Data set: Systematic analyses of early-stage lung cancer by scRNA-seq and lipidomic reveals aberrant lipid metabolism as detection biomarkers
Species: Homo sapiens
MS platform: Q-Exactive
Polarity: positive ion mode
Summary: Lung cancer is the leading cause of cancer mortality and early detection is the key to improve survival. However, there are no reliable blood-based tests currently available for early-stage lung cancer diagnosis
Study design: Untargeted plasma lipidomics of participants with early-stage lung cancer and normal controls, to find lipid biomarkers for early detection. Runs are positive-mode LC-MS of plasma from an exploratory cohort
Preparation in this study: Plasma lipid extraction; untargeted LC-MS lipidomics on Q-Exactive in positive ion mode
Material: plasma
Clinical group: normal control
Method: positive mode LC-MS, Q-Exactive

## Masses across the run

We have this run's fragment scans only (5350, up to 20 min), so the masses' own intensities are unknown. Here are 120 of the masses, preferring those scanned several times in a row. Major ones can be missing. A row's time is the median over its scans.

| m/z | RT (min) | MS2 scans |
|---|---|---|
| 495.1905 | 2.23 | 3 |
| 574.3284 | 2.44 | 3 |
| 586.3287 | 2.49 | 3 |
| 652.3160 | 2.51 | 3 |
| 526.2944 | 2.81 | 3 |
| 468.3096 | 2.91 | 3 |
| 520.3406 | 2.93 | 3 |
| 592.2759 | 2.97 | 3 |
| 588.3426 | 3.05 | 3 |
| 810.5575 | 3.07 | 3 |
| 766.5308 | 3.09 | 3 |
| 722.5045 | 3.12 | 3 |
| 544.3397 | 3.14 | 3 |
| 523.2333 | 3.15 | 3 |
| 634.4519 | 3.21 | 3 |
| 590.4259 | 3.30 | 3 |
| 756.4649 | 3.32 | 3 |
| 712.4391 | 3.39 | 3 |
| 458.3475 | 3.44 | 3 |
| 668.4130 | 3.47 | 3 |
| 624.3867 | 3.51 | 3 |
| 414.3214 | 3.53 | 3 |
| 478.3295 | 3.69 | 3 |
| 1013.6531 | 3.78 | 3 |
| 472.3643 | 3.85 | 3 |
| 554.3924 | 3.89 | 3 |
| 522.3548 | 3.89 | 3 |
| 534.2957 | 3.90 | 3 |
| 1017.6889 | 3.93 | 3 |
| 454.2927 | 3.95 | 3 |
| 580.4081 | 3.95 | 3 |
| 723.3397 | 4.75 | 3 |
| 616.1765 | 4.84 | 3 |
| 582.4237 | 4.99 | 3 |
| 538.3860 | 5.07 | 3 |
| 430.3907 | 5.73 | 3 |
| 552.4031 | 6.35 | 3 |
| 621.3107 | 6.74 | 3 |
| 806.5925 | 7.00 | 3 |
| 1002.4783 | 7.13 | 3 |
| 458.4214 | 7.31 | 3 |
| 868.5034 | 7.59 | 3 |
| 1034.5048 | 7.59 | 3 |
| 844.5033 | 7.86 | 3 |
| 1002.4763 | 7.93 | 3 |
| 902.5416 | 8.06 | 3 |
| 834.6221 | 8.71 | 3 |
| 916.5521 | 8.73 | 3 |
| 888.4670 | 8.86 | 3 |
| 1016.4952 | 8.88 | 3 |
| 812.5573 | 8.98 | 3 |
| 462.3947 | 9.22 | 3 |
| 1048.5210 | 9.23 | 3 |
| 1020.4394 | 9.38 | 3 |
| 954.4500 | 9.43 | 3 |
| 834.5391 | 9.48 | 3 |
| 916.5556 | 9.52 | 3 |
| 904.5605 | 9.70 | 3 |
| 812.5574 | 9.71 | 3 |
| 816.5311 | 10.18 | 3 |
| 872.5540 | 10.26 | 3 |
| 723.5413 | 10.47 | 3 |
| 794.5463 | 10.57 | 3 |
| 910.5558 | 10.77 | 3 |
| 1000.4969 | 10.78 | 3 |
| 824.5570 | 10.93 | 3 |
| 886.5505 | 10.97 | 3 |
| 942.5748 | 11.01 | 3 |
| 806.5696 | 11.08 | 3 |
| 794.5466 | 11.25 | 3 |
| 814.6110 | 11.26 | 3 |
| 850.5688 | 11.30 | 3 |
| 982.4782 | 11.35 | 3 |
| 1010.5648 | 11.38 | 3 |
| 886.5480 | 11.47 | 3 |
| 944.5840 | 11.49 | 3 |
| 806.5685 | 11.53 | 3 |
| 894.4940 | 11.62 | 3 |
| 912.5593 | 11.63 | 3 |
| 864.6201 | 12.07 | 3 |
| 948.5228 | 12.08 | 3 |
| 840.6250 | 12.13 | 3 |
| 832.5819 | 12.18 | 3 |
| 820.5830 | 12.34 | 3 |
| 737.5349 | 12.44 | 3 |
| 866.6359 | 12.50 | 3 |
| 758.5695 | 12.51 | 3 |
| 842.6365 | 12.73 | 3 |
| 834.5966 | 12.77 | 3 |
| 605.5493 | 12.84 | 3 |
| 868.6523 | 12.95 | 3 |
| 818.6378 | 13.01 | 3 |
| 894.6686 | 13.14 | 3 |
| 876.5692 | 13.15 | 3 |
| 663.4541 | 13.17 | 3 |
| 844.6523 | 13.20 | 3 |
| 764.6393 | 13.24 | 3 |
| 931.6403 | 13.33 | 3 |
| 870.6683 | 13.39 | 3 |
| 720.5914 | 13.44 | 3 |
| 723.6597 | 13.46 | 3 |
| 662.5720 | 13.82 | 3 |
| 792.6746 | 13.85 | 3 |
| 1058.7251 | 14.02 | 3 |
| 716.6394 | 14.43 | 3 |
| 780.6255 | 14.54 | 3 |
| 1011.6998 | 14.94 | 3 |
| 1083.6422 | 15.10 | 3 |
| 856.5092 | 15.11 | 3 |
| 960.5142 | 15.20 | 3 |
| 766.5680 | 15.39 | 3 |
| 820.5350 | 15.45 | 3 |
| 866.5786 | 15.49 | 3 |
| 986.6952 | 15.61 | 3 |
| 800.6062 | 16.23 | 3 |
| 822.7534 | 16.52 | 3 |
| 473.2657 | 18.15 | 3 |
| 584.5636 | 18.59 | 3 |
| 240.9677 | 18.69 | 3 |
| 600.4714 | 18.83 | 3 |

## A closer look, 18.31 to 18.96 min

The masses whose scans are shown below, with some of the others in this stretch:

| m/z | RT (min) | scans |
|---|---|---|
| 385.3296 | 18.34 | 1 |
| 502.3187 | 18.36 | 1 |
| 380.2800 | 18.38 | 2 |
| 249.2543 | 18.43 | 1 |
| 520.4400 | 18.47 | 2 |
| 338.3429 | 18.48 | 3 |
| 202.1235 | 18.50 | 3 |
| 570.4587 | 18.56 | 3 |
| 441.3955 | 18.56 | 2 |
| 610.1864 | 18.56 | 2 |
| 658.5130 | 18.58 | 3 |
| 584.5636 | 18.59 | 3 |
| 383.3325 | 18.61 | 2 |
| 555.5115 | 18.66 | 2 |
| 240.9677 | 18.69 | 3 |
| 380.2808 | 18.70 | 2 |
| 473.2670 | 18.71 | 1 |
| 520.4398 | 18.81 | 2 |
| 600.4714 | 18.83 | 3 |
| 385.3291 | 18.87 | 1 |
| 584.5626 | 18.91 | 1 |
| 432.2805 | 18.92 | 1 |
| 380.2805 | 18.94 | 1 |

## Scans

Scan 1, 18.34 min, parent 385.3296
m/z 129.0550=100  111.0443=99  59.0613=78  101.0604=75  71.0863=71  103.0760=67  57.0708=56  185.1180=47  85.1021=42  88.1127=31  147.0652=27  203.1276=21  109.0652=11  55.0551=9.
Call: C23H45O4+; most likely C23H44O4 as [M+H]+. No structure assigned. Estimated probability 0.77.
Candidates for C23H44O4 [M+H]+, with the chance of each:
CCCCCCCCCCCCCOC(=O)CCCCC(=O)OCC(C)C (in silico) 0.08
CCCCCCCCCCCCCOC(=O)CCCCC(=O)OCCCC (in silico) 0.03
none of these 0.89
Fragment ions:
55.0551 C4H7+
57.0708 C4H9+
71.0863 C5H11+
85.1021 C6H13+
101.0604 C5H9O2+
103.0760 C5H11O2+
109.0652 C7H9O+
111.0443 C6H7O2+
129.0550 C6H9O3+
147.0652 C6H11O4+
185.1180 C10H17O3+
203.1276 C10H19O4+

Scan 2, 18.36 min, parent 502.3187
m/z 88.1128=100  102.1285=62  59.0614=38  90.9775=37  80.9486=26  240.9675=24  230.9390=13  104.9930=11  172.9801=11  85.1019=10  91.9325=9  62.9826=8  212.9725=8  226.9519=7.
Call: Small ions: 102.1285 C6H16N+, 88.1128 C5H14N+, 85.1019 C6H13+, 59.0614 C2H7N2+. No formula scored well. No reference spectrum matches.

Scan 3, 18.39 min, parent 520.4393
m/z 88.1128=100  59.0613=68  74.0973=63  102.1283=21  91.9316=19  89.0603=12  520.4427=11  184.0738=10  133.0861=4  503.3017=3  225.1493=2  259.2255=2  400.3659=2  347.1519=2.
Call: Small ions: 102.1283 C6H16N+, 89.0603 C4H9O2+, 88.1128 C5H14N+, 74.0973 C4H12N+, 59.0613 C2H7N2+. No formula scored well. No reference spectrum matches.

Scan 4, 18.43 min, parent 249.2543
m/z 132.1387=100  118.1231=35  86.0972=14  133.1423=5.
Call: Small ions: 132.1387 C7H18NO+, 118.1231 C6H16NO+. No formula scored well. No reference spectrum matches.

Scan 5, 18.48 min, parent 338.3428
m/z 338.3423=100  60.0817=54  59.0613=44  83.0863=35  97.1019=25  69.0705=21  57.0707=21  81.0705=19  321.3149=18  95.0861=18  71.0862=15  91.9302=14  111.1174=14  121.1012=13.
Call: C22H44NO+; most likely C22H43NO as [M+H]+. No structure assigned. Estimated probability 0.81.
Fragment ions:
57.0707 C4H9+
60.0817 C3H10N+
69.0705 C5H9+
71.0862 C5H11+
81.0705 C6H9+
83.0863 C6H11+
95.0861 C7H11+
97.1019 C7H13+
111.1174 C8H15+
121.1012 C9H13+
321.3149 C22H41O+ loss of NH3
338.3423 C22H44NO+ precursor

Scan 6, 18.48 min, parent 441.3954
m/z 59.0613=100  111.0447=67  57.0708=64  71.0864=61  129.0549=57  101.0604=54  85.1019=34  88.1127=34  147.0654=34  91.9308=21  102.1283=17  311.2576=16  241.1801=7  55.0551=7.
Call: C27H53O4+; most likely C27H52O4 as [M+H]+. No structure assigned. Estimated probability 0.90. Likely class: Fatty Acyls.
Candidates for C27H52O4 [M+H]+, with the chance of each:
CCCCCCCCCCCCCOC(=O)CCCCC(=O)OCCCCCCCC (in silico) 0.14
none of these 0.86
Fragment ions:
55.0551 C4H7+
57.0708 C4H9+
71.0864 C5H11+
85.1019 C6H13+
101.0604 C5H9O2+
111.0447 C6H7O2+
129.0549 C6H9O3+
147.0654 C6H11O4+
241.1801 C14H25O3+
311.2576 C19H35O3+

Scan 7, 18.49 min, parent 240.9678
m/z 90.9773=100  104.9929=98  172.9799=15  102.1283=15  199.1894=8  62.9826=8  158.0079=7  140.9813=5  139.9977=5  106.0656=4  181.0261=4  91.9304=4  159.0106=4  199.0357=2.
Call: Reads as salt cluster ion (C4H5O6Na4+). Estimated probability 0.97.

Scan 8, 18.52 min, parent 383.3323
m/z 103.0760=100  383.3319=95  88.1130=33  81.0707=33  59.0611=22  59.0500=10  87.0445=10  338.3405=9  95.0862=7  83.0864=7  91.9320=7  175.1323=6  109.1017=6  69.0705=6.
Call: Best ion formula, uncertain: C27H43O+. The call may need more than this one scan. Much of the strong signal is not assigned to this ion.

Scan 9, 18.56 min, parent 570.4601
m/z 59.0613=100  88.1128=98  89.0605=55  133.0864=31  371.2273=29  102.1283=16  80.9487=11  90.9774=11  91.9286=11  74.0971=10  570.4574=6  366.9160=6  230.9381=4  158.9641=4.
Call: Small ions: 102.1283 C6H16N+, 89.0605 C4H9O2+, 88.1128 C5H14N+, 74.0971 C4H12N+, 59.0613 C2H7N2+. Commonly read as 89.0605 (polyethylene glycol unit), though other structures fit. No formula scored well. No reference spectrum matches.

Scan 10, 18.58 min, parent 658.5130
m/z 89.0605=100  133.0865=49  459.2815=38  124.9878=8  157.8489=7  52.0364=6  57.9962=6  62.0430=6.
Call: C33H72NO11+; most likely C33H68O11 as [M+NH4]+. No structure assigned. Estimated probability 0.76.
Candidates for C33H68O11 [M+NH4]+, with the chance of each:
C13-Alcohol-10-ethoxylate, CCCCCCCCCCCCCOCCOCCOCCOCCOCCOCCOCCOCCOCCOCCO 0.14
CCCCCCCCCCCC(C)OCCOCCOCCOCCOCCOCCOCCOCCOCCOCCO 0.14
CC(C)CCCCCCCCCCOCCOCCOCCOCCOCCOCCOCCOCCOCCOCCO 0.05
none of these 0.67
Fragment ions:
89.0605 C4H9O2+
133.0865 C6H13O3+
459.2815 C20H43O11+

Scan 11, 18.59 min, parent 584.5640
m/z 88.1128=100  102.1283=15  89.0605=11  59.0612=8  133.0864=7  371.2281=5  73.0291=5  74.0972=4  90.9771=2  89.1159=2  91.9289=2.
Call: Small ions: 102.1283 C6H16N+, 89.0605 C4H9O2+, 88.1128 C5H14N+. Ranked ion formulas (unconfirmed): C36H74NO4+ 0.55. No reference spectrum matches.

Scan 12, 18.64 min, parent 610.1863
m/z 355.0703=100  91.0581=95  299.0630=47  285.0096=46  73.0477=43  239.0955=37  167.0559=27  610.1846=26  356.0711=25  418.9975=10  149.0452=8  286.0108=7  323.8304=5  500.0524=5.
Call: Reads as siloxane background ion. Estimated probability 0.95.

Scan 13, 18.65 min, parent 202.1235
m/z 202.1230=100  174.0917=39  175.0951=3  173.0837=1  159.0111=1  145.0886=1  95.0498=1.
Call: [M+H]+ of C13H15NO; best candidate, uncertain: 6-ethoxy-2,4-dimethylquinoline, CCOc1ccc2nc(C)cc(C)c2c1. Estimated probability 0.66.
Candidates for C13H15NO [M+H]+, with the chance of each:
6-ethoxy-2,4-dimethylquinoline, CCOc1ccc2nc(C)cc(C)c2c1 0.66
none of these 0.34
Fragment ions:
174.0917 C11H12NO+ loss of C2H4
202.1230 C13H16NO+ precursor

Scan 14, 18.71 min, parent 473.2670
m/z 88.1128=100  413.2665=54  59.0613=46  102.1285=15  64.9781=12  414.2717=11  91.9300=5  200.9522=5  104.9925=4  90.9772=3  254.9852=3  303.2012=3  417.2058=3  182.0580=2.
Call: Small ions: 102.1285 C6H16N+, 88.1128 C5H14N+, 59.0613 C2H7N2+. No formula scored well. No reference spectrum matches.

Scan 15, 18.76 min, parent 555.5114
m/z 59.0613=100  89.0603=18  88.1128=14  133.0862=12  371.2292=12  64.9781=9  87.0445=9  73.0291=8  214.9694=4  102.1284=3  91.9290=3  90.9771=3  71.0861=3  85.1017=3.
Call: Small ions: 89.0603 C4H9O2+, 88.1128 C5H14N+, 87.0445 C4H7O2+, 73.0291 C3H5O2+, 59.0613 C2H7N2+. Commonly read as 89.0603 (polyethylene glycol unit), though other structures fit. No formula scored well. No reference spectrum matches.

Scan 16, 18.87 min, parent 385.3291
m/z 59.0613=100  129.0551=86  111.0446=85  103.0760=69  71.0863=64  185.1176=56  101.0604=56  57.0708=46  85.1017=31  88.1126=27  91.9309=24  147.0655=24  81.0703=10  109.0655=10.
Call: C23H45O4+; most likely C23H44O4 as [M+H]+. No structure assigned. Estimated probability 0.77.
Candidates for C23H44O4 [M+H]+, with the chance of each:
CCCCCCCCCCCCCOC(=O)CCCCC(=O)OCC(C)C (in silico) 0.08
CCCCCCCCCCCCCOC(=O)CCCCC(=O)OCCCC (in silico) 0.03
none of these 0.89
Fragment ions:
57.0708 C4H9+
71.0863 C5H11+
81.0703 C6H9+
85.1017 C6H13+
101.0604 C5H9O2+
103.0760 C5H11O2+
109.0655 C7H9O+
111.0446 C6H7O2+
129.0551 C6H9O3+
147.0655 C6H11O4+
185.1176 C10H17O3+

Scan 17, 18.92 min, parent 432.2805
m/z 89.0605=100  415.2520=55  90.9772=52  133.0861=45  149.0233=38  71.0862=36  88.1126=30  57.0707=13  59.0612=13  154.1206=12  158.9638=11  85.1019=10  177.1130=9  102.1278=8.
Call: Best ion formula, uncertain: C18H42NO10+. The call may need more than this one scan. Estimated probability 0.68.
Fragment ions:
57.0707 C4H9+
71.0862 C5H11+
85.1019 C6H13+
89.0605 C4H9O2+
133.0861 C6H13O3+
149.0233 C8H5O3+
177.1130 C8H17O4+

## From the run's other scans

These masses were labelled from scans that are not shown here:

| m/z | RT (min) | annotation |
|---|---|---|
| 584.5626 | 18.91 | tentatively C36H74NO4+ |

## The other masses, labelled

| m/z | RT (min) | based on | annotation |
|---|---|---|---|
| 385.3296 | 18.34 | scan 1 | probably C23H44O4 [M+H]+ |
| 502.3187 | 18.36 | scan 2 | no label |
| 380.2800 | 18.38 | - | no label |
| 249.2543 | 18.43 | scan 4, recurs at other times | no label (perhaps background, or a peak's tail) |
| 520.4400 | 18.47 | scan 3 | no label |
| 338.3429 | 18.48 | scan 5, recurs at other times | probably C22H43NO [M+H]+ (perhaps background, or a peak's tail) |
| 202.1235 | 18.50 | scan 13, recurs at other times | tentatively 6-ethoxy-2,4-dimethylquinoline, C13H15NO [M+H]+ (perhaps background, or a peak's tail) |
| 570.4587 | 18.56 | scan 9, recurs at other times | no label (perhaps background, or a peak's tail) |
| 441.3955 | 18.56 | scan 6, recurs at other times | probably C27H52O4 [M+H]+ (perhaps background, or a peak's tail) |
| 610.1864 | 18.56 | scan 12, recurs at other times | probably a siloxane background ion (perhaps background, or a peak's tail) |
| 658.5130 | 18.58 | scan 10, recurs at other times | probably C33H68O11 [M+NH4]+ (perhaps background, or a peak's tail) |
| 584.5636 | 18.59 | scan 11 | no label |
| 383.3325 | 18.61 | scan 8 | tentatively C27H43O+ (the spectrum may be mixed) |
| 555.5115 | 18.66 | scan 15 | no label |
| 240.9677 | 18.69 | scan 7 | probably a salt cluster ion |
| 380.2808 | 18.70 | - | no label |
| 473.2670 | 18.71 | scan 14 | no label |
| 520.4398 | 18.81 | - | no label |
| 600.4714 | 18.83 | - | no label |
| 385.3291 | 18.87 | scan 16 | probably C23H44O4 [M+H]+ |
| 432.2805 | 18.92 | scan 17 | tentatively C18H42NO10+ |
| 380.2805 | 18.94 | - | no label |